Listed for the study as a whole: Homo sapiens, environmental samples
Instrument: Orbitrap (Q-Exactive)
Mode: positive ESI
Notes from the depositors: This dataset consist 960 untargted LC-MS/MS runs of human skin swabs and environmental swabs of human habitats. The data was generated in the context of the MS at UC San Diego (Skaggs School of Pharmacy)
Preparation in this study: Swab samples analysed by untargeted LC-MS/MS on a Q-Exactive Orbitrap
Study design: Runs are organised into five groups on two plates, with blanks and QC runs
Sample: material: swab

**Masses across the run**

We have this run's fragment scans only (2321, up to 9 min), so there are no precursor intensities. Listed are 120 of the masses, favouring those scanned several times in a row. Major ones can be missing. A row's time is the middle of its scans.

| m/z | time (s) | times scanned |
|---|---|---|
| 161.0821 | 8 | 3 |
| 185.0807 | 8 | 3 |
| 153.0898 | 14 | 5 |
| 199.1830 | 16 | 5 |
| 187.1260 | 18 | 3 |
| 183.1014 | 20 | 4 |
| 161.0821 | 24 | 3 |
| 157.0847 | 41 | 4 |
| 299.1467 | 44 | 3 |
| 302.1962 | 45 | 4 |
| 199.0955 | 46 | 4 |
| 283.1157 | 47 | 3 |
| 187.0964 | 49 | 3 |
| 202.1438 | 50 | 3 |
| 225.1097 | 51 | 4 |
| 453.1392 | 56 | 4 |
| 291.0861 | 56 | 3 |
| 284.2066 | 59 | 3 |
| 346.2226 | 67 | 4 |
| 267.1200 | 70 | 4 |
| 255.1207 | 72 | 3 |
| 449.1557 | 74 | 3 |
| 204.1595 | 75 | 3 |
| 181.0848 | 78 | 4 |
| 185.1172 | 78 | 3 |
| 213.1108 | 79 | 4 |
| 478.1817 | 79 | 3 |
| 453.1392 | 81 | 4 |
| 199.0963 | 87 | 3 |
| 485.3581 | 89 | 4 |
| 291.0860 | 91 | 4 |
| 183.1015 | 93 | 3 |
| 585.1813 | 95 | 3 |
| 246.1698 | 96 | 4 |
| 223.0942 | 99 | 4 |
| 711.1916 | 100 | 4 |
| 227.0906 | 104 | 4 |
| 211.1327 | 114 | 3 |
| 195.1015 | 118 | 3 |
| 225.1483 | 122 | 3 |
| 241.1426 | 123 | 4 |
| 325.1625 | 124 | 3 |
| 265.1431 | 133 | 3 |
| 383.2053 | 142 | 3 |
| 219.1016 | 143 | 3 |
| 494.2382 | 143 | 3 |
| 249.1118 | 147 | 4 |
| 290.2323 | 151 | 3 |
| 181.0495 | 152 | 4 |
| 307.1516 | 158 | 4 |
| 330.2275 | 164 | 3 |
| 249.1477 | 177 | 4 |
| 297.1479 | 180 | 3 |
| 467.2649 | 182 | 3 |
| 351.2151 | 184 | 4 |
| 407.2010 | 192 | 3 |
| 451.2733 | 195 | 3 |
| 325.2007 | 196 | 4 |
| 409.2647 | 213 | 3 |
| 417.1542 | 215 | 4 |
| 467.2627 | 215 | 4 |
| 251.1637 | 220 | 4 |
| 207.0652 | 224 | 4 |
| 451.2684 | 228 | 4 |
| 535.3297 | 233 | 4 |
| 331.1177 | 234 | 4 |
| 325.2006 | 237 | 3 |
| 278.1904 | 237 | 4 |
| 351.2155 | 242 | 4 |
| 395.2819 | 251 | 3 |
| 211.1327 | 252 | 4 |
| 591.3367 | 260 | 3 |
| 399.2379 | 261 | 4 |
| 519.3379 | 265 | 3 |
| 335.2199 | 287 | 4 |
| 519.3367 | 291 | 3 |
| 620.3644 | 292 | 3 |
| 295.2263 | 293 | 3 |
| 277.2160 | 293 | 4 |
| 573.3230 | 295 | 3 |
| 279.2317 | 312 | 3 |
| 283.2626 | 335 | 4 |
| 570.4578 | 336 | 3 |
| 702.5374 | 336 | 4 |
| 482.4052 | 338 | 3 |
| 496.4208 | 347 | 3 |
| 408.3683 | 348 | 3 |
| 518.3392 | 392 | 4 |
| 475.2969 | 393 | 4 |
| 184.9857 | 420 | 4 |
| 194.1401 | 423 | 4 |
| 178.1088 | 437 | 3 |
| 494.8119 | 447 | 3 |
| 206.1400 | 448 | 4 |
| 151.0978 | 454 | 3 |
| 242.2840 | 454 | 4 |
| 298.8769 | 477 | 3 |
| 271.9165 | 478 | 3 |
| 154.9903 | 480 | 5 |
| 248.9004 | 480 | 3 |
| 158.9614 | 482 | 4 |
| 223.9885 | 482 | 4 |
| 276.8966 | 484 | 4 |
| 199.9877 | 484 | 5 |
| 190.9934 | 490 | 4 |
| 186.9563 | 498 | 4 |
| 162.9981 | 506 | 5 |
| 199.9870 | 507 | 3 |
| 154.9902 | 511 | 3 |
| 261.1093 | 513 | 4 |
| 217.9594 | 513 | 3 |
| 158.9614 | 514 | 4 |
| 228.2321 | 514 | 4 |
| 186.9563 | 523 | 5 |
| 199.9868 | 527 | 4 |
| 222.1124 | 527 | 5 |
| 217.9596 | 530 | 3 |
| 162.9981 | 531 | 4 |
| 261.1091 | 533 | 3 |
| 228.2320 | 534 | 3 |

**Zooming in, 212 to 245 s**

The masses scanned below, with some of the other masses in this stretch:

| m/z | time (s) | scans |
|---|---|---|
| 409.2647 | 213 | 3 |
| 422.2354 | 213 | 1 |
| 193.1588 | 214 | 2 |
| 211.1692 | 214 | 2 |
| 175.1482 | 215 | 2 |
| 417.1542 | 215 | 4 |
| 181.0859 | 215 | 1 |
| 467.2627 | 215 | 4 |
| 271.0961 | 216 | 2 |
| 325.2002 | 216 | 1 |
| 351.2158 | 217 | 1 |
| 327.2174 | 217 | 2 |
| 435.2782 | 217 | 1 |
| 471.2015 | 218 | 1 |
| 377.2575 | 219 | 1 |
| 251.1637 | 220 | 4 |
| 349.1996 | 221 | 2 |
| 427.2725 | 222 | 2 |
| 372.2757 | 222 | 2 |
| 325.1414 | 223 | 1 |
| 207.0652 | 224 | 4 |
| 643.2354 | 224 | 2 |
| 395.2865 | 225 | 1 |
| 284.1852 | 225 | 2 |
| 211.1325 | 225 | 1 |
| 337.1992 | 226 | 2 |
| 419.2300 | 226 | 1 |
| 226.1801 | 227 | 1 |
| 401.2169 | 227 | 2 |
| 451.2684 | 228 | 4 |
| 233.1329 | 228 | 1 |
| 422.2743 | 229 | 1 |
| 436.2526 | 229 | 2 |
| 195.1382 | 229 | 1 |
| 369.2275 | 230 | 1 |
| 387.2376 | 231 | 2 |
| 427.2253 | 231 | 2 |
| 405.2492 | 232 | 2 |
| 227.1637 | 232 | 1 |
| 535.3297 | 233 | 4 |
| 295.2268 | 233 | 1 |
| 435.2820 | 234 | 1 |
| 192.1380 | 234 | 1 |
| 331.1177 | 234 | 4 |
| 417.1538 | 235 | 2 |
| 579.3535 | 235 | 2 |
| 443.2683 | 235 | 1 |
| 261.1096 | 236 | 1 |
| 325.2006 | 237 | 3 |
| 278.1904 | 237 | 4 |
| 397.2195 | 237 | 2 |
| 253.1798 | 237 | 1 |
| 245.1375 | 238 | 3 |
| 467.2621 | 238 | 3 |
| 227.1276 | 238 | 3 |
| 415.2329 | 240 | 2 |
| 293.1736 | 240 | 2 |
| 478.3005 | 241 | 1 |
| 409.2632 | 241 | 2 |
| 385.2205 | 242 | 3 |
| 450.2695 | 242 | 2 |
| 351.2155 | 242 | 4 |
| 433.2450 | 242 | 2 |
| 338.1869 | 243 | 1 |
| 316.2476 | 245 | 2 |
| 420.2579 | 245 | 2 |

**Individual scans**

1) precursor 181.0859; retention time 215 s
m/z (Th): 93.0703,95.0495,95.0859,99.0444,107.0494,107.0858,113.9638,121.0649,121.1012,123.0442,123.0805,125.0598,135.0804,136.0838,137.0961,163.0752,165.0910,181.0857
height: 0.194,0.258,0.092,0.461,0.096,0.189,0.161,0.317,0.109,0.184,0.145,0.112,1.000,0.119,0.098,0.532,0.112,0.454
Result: Composition C10H13O3+; not identified further.
Annotated peaks:
93.0703: C7H9+ (loss of C3H4O3)
95.0495: C6H7O+ (loss of C4H6O2)
95.0859: C7H11+ (loss of C3H2O3)
99.0444: C5H7O2+ (loss of C5H6O)
107.0494: C7H7O+ (loss of C3H6O2)
107.0858: C8H11+ (loss of C2H2O3)
121.0649: C8H9O+ (loss of C2H4O2)
123.0442: C7H7O2+ (loss of C3H6O)
125.0598: C7H9O2+ (loss of C3H4O)
137.0961: C9H13O+ (loss of CO2)
163.0752: C10H11O2+ (loss of H2O)
181.0857: C10H13O3+ (precursor)

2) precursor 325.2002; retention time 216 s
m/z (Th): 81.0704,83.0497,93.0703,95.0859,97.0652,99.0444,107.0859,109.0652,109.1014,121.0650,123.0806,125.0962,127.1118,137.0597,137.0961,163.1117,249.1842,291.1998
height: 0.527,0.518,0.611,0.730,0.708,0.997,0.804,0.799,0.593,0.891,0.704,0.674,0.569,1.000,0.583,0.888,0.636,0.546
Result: Composition C18H29O5+; not identified further.
Annotated peaks:
81.0704: C6H9+
83.0497: C5H7O+
93.0703: C7H9+
95.0859: C7H11+
97.0652: C6H9O+
99.0444: C5H7O2+
107.0859: C8H11+
109.0652: C7H9O+
109.1014: C8H13+
121.0650: C8H9O+
127.1118: C8H15O+
137.0597: C8H9O2+
137.0961: C9H13O+
163.1117: C11H15O+
249.1842: C16H25O2+ (loss of C2H4O3)

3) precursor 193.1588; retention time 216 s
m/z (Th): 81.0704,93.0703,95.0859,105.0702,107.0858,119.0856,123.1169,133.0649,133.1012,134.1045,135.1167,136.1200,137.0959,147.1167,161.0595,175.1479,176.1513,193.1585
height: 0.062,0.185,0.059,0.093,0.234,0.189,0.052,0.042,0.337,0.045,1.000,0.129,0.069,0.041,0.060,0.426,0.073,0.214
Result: Ion C13H21O+, likely [M+H]+ of C13H20O; structure open.
Annotated peaks:
81.0704: C6H9+
93.0703: C7H9+
95.0859: C7H11+ (loss of C6H10O)
105.0702: C8H9+ (loss of C5H12O)
107.0858: C8H11+ (loss of C5H10O)
119.0856: C9H11+ (loss of C4H10O)
123.1169: C9H15+ (loss of C4H6O)
135.1167: C10H15+ (loss of C3H6O)
137.0959: C9H13O+ (loss of C4H8)
147.1167: C11H15+ (loss of C2H6O)
175.1479: C13H19+ (loss of H2O)
193.1585: C13H21O+ (precursor)
Chance of each structure for C13H20O [M+H]+:
Ionone, CC(=O)C=CC1C(C)=CCCC1(C)C: 10%
1-(3-methyl-6-prop-1-en-2-ylcyclohex-2-en-1-yl)propan-2-one, C=C(C)C1CCC(C)=CC1CC(C)=O: 5%
pseudoionone, CC(=O)C=CC=C(C)CCC=C(C)C: 4%
something else: 81%

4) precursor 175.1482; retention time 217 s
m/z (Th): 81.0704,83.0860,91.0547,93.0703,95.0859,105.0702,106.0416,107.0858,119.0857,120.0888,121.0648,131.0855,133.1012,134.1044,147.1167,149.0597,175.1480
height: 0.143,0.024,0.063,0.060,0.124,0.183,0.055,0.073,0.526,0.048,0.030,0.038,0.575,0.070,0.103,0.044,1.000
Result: Appears at about the same time as scan 3, and the two masses fit one molecule, C13H20O, as [M+H]+ there and [M+H-H2O]+ here. The ion is then C13H19+.
Annotated peaks:
81.0704: C6H9+ (loss of C7H10)
83.0860: C6H11+ (loss of C7H8)
91.0547: C7H7+ (loss of C6H12)
93.0703: C7H9+ (loss of C6H10)
95.0859: C7H11+ (loss of C6H8)
105.0702: C8H9+ (loss of C5H10)
107.0858: C8H11+ (loss of C5H8)
119.0857: C9H11+ (loss of C4H8)
131.0855: C10H11+ (loss of C3H8)
147.1167: C11H15+ (loss of C2H4)
175.1480: C13H19+ (precursor)
Chance of each structure for C13H20O [M+H-H2O]+:
2,5,5-trimethyl-1,3,6,7-tetrahydronaphthalen-2-ol, CC1(O)CC=C2C(=CCCC2(C)C)C1: 12%
CC1=CC2=CC(O)CC(C)(C)C2CC1 (in silico): 3%
something else: 85%

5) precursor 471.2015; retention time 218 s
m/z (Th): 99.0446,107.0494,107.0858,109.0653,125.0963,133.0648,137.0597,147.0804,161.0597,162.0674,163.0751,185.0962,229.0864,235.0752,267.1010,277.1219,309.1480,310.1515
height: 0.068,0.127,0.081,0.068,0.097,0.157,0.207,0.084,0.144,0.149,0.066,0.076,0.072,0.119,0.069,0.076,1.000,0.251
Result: Tentative composition C26H31O8+.
Annotated peaks:
99.0446: C5H7O2+
107.0494: C7H7O+
107.0858: C8H11+
109.0653: C7H9O+
133.0648: C9H9O+
137.0597: C8H9O2+
147.0804: C10H11O+
161.0597: C10H9O2+
162.0674: C10H10O2+•
163.0751: C10H11O2+
185.0962: C13H13O+
229.0864: C14H13O3+
235.0752: C16H11O2+
267.1010: C17H15O3+
277.1219: C19H17O2+
309.1480: C20H21O3+

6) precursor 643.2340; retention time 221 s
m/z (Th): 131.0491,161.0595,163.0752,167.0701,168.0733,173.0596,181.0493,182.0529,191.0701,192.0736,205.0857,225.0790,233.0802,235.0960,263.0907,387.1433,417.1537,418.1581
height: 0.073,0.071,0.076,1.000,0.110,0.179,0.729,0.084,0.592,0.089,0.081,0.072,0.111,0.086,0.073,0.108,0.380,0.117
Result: Ion C33H39O13+, likely [M+H]+ of C33H38O13; structure open. Class: Furanoid lignans.
Annotated peaks:
131.0491: C9H7O+
161.0595: C10H9O2+
163.0752: C10H11O2+
167.0701: C9H11O3+
173.0596: C11H9O2+
181.0493: C9H9O4+
191.0701: C11H11O3+
205.0857: C12H13O3+
233.0802: C13H13O4+
235.0960: C13H15O4+
263.0907: C14H15O5+
387.1433: C21H23O7+
417.1537: C22H25O8+

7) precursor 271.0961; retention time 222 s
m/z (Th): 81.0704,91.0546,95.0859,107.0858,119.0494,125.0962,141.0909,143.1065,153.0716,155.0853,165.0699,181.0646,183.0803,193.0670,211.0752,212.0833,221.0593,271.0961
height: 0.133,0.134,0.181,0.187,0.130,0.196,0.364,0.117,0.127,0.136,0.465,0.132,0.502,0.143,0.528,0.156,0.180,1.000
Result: The ion is best explained as C16H15O4+.
Annotated peaks:
81.0704: C6H9+
91.0546: C7H7+
107.0858: C8H11+
119.0494: C8H7O+
155.0853: C12H11+
165.0699: C13H9+
181.0646: C13H9O+ (loss of C3H6O3)
183.0803: C13H11O+ (loss of C3H4O3)
211.0752: C14H11O2+ (loss of C2H4O2)
212.0833: C14H12O2+•
221.0593: C15H9O2+
271.0961: C16H15O4+ (precursor)

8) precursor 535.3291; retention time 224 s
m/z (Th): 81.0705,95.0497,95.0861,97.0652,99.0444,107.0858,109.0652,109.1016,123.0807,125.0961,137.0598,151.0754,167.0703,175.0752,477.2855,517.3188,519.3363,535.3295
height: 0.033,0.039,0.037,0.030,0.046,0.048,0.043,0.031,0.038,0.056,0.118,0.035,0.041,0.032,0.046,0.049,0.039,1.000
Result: Tentative composition C30H47O8+. A better scan would help confirm this.
Annotated peaks:
81.0705: C6H9+
95.0497: C6H7O+
95.0861: C7H11+
97.0652: C6H9O+
99.0444: C5H7O2+
107.0858: C8H11+
109.0652: C7H9O+
109.1016: C8H13+
137.0598: C8H9O2+
151.0754: C9H11O2+
167.0703: C9H11O3+
175.0752: C11H11O2+
477.2855: C27H41O7+ (loss of C3H6O)
517.3188: C30H45O7+ (loss of H2O)
535.3295: C30H47O8+ (precursor)

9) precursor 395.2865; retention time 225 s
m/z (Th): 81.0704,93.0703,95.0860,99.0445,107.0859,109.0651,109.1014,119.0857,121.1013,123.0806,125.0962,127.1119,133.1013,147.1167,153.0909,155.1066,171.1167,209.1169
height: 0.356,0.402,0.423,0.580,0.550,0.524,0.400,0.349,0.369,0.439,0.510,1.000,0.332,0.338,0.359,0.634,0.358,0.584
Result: Low-mass fragments fit 171.1167 C13H15+, 147.1167 C11H15+, 127.1119 C8H15O+, 119.0857 C9H11+, 109.1014 C8H13+, 109.0651 C7H9O+, 107.0859 C8H11+, 99.0445 C5H7O2+, 95.0860 C7H11+, 93.0703 C7H9+, 81.0704 C6H9+. No confident formula. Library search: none.

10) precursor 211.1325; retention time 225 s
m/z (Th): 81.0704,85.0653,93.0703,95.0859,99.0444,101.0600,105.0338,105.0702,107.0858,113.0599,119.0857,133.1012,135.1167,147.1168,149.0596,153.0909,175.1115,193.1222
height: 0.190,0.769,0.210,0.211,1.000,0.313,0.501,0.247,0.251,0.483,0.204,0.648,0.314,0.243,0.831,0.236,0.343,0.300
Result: Composition C12H19O3+; not identified further.
Annotated peaks:
81.0704: C6H9+
85.0653: C5H9O+
93.0703: C7H9+
95.0859: C7H11+
99.0444: C5H7O2+
101.0600: C5H9O2+
105.0338: C7H5O+
105.0702: C8H9+
107.0858: C8H11+
113.0599: C6H9O2+ (loss of C6H10O)
119.0857: C9H11+ (loss of C3H8O3)
135.1167: C10H15+ (loss of C2H4O3)
147.1168: C11H15+ (loss of CH2O2 + H2O)
149.0596: C9H9O2+
153.0909: C9H13O2+ (loss of C3H6O)
175.1115: C12H15O+ (loss of 2 H2O)
193.1222: C12H17O2+ (loss of H2O)

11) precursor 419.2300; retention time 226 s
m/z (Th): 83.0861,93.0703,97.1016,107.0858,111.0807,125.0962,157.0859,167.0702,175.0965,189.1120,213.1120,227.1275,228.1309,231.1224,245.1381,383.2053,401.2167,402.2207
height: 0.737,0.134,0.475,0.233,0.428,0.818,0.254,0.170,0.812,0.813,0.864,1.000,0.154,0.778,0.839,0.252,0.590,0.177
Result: Low-mass fragments fit 111.0807 C7H11O+, 107.0858 C8H11+, 97.1016 C7H13+, 93.0703 C7H9+, 83.0861 C6H11+. Tentative formulas, best first: C21H31N4O5+ 0.14. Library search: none.

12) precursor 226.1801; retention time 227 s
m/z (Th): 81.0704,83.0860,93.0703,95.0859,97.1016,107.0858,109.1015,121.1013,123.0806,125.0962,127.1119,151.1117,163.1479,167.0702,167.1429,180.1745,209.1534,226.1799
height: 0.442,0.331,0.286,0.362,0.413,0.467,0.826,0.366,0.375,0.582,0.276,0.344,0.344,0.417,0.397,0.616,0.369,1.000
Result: Composition C13H24NO2+; not identified further.
Annotated peaks:
81.0704: C6H9+
83.0860: C6H11+
93.0703: C7H9+
95.0859: C7H11+
97.1016: C7H13+
107.0858: C8H11+
109.1015: C8H13+
127.1119: C8H15O+ (loss of C5H9NO)
151.1117: C10H15O+ (loss of C3H9NO)
163.1479: C12H19+ (loss of CH5NO2)
167.1429: C11H19O+ (loss of C2H5NO)
180.1745: C12H22N+ (loss of CH2O2)
209.1534: C13H21O2+ (loss of NH3)
226.1799: C13H24NO2+ (precursor)

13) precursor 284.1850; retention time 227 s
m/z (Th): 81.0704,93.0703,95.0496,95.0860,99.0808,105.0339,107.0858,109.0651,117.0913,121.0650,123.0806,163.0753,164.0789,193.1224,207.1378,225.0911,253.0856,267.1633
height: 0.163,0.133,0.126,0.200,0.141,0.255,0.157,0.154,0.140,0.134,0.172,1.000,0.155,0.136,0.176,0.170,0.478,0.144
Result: Ion C15H26NO4+, likely [M+NH4]+ of C15H22O4; structure open.
Annotated peaks:
81.0704: C6H9+
93.0703: C7H9+
95.0496: C6H7O+
95.0860: C7H11+
99.0808: C6H11O+
105.0339: C7H5O+
107.0858: C8H11+
109.0651: C7H9O+
117.0913: C6H13O2+
121.0650: C8H9O+
193.1224: C12H17O2+ (loss of C3H9NO2)
207.1378: C13H19O2+ (loss of C2H7NO2)

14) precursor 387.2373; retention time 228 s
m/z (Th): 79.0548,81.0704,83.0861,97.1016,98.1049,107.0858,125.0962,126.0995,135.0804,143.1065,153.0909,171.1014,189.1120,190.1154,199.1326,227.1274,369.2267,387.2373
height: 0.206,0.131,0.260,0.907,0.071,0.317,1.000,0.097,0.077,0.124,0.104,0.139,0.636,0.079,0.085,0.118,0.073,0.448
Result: Composition C20H35O7+; not identified further.
Annotated peaks:
79.0548: C6H7+
81.0704: C6H9+
83.0861: C6H11+
97.1016: C7H13+
107.0858: C8H11+
143.1065: C8H15O2+
153.0909: C9H13O2+
171.1014: C9H15O3+
189.1120: C9H17O4+
199.1326: C11H19O3+
227.1274: C12H19O4+
369.2267: C20H33O6+ (loss of H2O)
387.2373: C20H35O7+ (precursor)

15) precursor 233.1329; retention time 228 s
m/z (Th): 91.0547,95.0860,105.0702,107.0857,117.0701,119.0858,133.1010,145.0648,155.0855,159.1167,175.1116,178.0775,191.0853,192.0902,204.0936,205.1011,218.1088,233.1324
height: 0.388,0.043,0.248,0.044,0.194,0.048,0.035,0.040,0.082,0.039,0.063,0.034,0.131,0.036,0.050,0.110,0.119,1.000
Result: Composition C18H17+; not identified further.
Annotated peaks:
91.0547: C7H7+
95.0860: C7H11+
105.0702: C8H9+
107.0857: C8H11+
117.0701: C9H9+
119.0858: C9H11+
155.0855: C12H11+ (loss of C6H6)
191.0853: C15H11+ (loss of C3H6)
204.0936: C16H12+•
205.1011: C16H13+ (loss of C2H4)
218.1088: C17H14+•
233.1324: C18H17+ (precursor)
Chance of each structure:
C=CC=C1c2ccccc2CCc2ccccc21 as [M+H]+: 11%
OCCC=C1c2ccccc2CCc2ccccc21 as [M+H-H2O]+: 3%
something else: 86%

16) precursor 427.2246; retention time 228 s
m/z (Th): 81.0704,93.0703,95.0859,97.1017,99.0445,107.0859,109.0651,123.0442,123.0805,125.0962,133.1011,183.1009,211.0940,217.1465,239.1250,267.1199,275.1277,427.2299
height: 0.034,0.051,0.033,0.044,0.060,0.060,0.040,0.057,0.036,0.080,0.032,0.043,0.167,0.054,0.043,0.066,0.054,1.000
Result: Low-mass fragments fit 123.0442 C7H7O2+, 109.0651 C7H9O+, 107.0859 C8H11+, 99.0445 C5H7O2+, 97.1017 C7H13+, 95.0859 C7H11+, 93.0703 C7H9+, 81.0704 C6H9+. No confident formula. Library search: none.

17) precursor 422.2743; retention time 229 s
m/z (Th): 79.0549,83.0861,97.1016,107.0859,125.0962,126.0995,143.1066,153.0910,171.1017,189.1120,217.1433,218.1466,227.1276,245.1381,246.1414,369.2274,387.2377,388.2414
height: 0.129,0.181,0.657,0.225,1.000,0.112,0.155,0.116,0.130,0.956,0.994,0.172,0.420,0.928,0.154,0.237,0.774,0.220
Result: Tentative composition C20H40NO8+.
Annotated peaks:
79.0549: C6H7+
83.0861: C6H11+
97.1016: C7H13+
107.0859: C8H11+
143.1066: C8H15O2+
153.0910: C9H13O2+
171.1017: C9H15O3+
189.1120: C9H17O4+
217.1433: C11H21O4+
227.1276: C12H19O4+
245.1381: C12H21O5+
369.2274: C20H33O6+ (loss of 2 H2O + NH3)
387.2377: C20H35O7+ (loss of H2O + NH3)

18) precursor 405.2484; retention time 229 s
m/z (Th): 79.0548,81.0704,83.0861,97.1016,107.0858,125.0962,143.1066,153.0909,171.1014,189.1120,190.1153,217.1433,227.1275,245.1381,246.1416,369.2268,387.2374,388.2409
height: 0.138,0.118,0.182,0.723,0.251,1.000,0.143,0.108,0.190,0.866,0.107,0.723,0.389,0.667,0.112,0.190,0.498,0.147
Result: Tentative composition C20H37O8+.
Annotated peaks:
79.0548: C6H7+
81.0704: C6H9+
83.0861: C6H11+
97.1016: C7H13+
107.0858: C8H11+
143.1066: C8H15O2+
153.0909: C9H13O2+
171.1014: C9H15O3+
189.1120: C9H17O4+
217.1433: C11H21O4+
227.1275: C12H19O4+
245.1381: C12H21O5+
369.2268: C20H33O6+ (loss of 2 H2O)
387.2374: C20H35O7+ (loss of H2O)

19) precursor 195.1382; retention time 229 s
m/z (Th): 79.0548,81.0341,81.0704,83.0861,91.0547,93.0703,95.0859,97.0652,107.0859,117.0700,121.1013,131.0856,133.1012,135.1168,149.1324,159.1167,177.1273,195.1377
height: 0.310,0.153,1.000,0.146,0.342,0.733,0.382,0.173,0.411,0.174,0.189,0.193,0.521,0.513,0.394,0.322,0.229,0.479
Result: Composition C12H19O2+; not identified further.
Annotated peaks:
79.0548: C6H7+
81.0341: C5H5O+
81.0704: C6H9+
83.0861: C6H11+
91.0547: C7H7+
93.0703: C7H9+
95.0859: C7H11+
97.0652: C6H9O+ (loss of C6H10O)
107.0859: C8H11+ (loss of C4H8O2)
117.0700: C9H9+
131.0856: C10H11+
135.1168: C10H15+ (loss of C2H4O2)
149.1324: C11H17+ (loss of CH2O2)
159.1167: C12H15+ (loss of 2 H2O)
177.1273: C12H17O+ (loss of H2O)
195.1377: C12H19O2+ (precursor)

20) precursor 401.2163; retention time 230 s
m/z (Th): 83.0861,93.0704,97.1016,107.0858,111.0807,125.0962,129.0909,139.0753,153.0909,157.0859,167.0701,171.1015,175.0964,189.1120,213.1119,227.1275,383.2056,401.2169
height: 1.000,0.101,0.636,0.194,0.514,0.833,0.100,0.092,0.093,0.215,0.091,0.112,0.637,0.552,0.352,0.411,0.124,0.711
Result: Tentative composition C20H33O8+.
Annotated peaks:
83.0861: C6H11+
93.0704: C7H9+
97.1016: C7H13+
107.0858: C8H11+
111.0807: C7H11O+
129.0909: C7H13O2+
139.0753: C8H11O2+
153.0909: C9H13O2+
157.0859: C8H13O3+
167.0701: C9H11O3+
171.1015: C9H15O3+
175.0964: C8H15O4+
189.1120: C9H17O4+
213.1119: C11H17O4+
227.1275: C12H19O4+
383.2056: C20H31O7+ (loss of H2O)
401.2169: C20H33O8+ (precursor)

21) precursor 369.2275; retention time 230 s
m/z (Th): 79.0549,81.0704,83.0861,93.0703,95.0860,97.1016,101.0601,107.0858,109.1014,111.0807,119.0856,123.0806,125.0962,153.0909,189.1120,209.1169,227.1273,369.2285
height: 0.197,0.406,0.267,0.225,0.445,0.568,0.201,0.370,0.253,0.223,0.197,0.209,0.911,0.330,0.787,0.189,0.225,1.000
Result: Composition C20H33O6+; not identified further.
Annotated peaks:
79.0549: C6H7+
81.0704: C6H9+
83.0861: C6H11+
93.0703: C7H9+
95.0860: C7H11+
97.1016: C7H13+
101.0601: C5H9O2+
107.0858: C8H11+
109.1014: C8H13+
111.0807: C7H11O+
119.0856: C9H11+
153.0909: C9H13O2+
189.1120: C9H17O4+
209.1169: C12H17O3+
227.1273: C12H19O4+
369.2285: C20H33O6+ (precursor)

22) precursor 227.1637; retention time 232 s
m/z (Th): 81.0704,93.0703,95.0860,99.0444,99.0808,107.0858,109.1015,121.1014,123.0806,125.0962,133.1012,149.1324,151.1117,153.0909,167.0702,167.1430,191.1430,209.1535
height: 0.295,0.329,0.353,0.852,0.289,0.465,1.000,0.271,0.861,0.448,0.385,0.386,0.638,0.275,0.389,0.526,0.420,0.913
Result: Ion C13H23O3+, likely [M+H]+ of C13H22O3; structure open.
Annotated peaks:
81.0704: C6H9+
93.0703: C7H9+
95.0860: C7H11+
99.0444: C5H7O2+
99.0808: C6H11O+
107.0858: C8H11+
109.1015: C8H13+
149.1324: C11H17+ (loss of C2H6O3)
151.1117: C10H15O+ (loss of C3H8O2)
153.0909: C9H13O2+ (loss of C4H10O)
167.1430: C11H19O+ (loss of C2H4O2)
191.1430: C13H19O+ (loss of 2 H2O)
209.1535: C13H21O2+ (loss of H2O)

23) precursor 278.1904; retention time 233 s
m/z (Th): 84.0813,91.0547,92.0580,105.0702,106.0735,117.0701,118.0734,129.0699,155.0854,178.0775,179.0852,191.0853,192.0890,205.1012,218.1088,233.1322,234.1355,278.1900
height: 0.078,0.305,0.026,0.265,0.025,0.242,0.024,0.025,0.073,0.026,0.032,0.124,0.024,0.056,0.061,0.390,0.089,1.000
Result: Amitriptyline, C20H23N, [M+H]+, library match (level 2). SMILES c12ccccc1CCc1ccccc1C2=CCCN(C)C. Compound class: Benzenoids > Dibenzocycloheptenes.
Annotated peaks:
84.0813: C5H10N+
91.0547: C7H7+ benzyl/tropylium
105.0702: C8H9+
117.0701: C9H9+
129.0699: C10H9+
155.0854: C12H11+
179.0852: C14H11+ (loss of C6H13N)
191.0853: C15H11+ (loss of C5H13N)
205.1012: C16H13+ (piece *C=C1c2ccccc2CCc2ccccc21)
218.1088: C17H14+•
233.1322: C18H17+ (loss of C2H7N)
278.1900: C20H24N+ (precursor)

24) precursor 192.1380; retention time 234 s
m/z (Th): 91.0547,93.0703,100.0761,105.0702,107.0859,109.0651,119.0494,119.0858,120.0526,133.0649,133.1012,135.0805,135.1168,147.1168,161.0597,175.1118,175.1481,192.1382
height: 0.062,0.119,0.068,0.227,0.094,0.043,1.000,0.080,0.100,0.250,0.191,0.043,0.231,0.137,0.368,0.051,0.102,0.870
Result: Composition C12H18NO+; not identified further.
Annotated peaks:
91.0547: C7H7+
93.0703: C7H9+ (loss of C5H9NO)
100.0761: C5H10NO+ (loss of C7H8)
105.0702: C8H9+ (loss of C4H9NO)
107.0859: C8H11+ (loss of C4H7NO)
109.0651: C7H9O+ (loss of C5H9N)
119.0494: C8H7O+ (loss of C4H11N)
119.0858: C9H11+ (loss of C3H7NO)
133.0649: C9H9O+ (loss of C3H9N)
135.1168: C10H15+ (loss of C2H3NO)
147.1168: C11H15+ (loss of CH3NO)
175.1118: C12H15O+ (loss of NH3)
192.1382: C12H18NO+ (precursor)

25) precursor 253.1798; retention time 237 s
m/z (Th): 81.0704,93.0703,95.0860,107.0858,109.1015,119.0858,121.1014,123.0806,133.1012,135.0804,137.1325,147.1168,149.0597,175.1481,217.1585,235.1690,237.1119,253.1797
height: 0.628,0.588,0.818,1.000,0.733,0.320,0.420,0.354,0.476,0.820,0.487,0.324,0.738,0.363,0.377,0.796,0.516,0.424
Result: Ion C15H25O3+, likely [M+H]+ of C15H24O3; structure open.
Annotated peaks:
81.0704: C6H9+
93.0703: C7H9+
95.0860: C7H11+
107.0858: C8H11+
109.1015: C8H13+
119.0858: C9H11+
137.1325: C10H17+
147.1168: C11H15+
175.1481: C13H19+ (loss of C2H6O3)
217.1585: C15H21O+ (loss of 2 H2O)
235.1690: C15H23O2+ (loss of H2O)
253.1797: C15H25O3+ (precursor)

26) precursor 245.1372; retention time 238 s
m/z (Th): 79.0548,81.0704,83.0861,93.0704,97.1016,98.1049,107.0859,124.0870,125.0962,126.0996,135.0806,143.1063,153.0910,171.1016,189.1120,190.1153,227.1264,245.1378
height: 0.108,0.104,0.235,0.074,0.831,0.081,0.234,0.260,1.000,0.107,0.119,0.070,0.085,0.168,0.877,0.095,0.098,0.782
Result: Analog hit: Diethyl 2-methyl-3-oxosuccinate | CCOC(=O)C(=O)C(C)C(=O)OCC | [M+H]+ | delta +42.0470 | +C3H6. Likely C12H20O5, observed as [M+H]+. The link is tentative.
Annotated peaks:
79.0548: C6H7+
81.0704: C6H9+
83.0861: C6H11+
93.0704: C7H9+
97.1016: C7H13+
107.0859: C8H11+
153.0910: C9H13O2+ (loss of C3H8O3)
171.1016: C9H15O3+ (loss of C3H6O2)
189.1120: C9H17O4+ (loss of C3H4O)
245.1378: C12H21O5+ (precursor)

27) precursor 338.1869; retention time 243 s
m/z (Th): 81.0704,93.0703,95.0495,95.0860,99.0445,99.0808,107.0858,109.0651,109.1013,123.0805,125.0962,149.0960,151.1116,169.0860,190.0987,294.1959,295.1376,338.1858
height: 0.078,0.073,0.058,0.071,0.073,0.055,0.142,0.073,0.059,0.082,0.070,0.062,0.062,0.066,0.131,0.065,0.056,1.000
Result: Low-mass fragments fit 109.1013 C8H13+, 109.0651 C7H9O+, 107.0858 C8H11+, 99.0808 C6H11O+, 99.0445 C5H7O2+, 95.0860 C7H11+, 95.0495 C6H7O+, 93.0703 C7H9+, 81.0704 C6H9+. Tentative formulas, best first: C20H24N3O2+ 0.42. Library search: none.

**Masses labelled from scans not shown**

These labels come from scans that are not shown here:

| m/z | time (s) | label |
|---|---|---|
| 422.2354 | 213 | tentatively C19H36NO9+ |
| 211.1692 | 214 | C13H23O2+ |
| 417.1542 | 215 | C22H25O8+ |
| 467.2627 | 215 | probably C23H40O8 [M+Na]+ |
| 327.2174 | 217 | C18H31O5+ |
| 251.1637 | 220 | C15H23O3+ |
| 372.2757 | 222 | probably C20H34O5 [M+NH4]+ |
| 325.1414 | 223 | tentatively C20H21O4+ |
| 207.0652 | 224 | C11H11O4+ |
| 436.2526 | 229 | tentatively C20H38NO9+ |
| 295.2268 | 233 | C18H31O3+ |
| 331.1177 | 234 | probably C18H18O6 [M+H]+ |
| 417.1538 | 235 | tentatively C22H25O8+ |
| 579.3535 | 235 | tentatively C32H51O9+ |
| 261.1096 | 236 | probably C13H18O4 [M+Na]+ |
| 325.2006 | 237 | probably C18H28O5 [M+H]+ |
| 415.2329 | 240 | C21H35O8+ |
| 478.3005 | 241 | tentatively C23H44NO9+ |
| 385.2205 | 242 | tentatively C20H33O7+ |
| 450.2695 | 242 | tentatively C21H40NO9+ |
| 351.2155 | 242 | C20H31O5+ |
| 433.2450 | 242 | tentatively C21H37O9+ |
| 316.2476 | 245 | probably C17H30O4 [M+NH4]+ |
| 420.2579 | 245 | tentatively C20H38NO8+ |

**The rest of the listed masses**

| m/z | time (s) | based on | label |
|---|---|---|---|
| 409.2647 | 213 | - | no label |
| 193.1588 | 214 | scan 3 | probably C13H20O [M+H]+ |
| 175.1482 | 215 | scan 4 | C13H19+ |
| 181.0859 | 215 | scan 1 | C10H13O3+ |
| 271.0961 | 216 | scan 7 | C16H15O4+ |
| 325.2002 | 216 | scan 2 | C18H29O5+ |
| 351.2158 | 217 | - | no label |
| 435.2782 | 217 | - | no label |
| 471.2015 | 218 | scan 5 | tentatively C26H31O8+ |
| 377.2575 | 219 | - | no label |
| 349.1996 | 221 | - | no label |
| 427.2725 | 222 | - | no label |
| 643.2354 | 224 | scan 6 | probably C33H38O13 [M+H]+ |
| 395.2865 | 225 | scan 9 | no label |
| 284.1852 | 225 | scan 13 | probably C15H22O4 [M+NH4]+ |
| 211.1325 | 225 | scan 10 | C12H19O3+ |
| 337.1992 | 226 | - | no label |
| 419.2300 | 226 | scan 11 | no label |
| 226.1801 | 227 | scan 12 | C13H24NO2+ |
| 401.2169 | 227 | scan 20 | tentatively C20H33O8+ |
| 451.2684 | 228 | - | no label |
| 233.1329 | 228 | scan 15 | C18H17+ |
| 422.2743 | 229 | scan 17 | tentatively C20H40NO8+ |
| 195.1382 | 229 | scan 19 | C12H19O2+ |
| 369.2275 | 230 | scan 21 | C20H33O6+ |
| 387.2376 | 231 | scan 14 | C20H35O7+ |
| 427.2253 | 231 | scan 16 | no label |
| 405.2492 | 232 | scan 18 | tentatively C20H37O8+ |
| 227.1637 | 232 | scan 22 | probably C13H22O3 [M+H]+ |
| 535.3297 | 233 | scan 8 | tentatively C30H47O8+ |
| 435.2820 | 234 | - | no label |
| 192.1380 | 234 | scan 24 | C12H18NO+ |
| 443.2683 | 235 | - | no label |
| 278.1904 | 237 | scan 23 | putatively Amitriptyline, C20H23N [M+H]+ |
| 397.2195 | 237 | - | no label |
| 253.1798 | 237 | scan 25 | probably C15H24O3 [M+H]+ |
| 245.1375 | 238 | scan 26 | probably C12H20O5 [M+H]+ |
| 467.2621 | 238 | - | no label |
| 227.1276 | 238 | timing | probably [M+H-H2O]+ of the molecule that gives 245.1375 (C12H20O5) |
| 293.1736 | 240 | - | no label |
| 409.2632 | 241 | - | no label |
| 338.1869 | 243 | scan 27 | no label |

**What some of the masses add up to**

- At 238 s, 2 masses probably come from one molecule, C12H20O5: 245.1375 [M+H]+ and 227.1276 [M+H-H2O]+.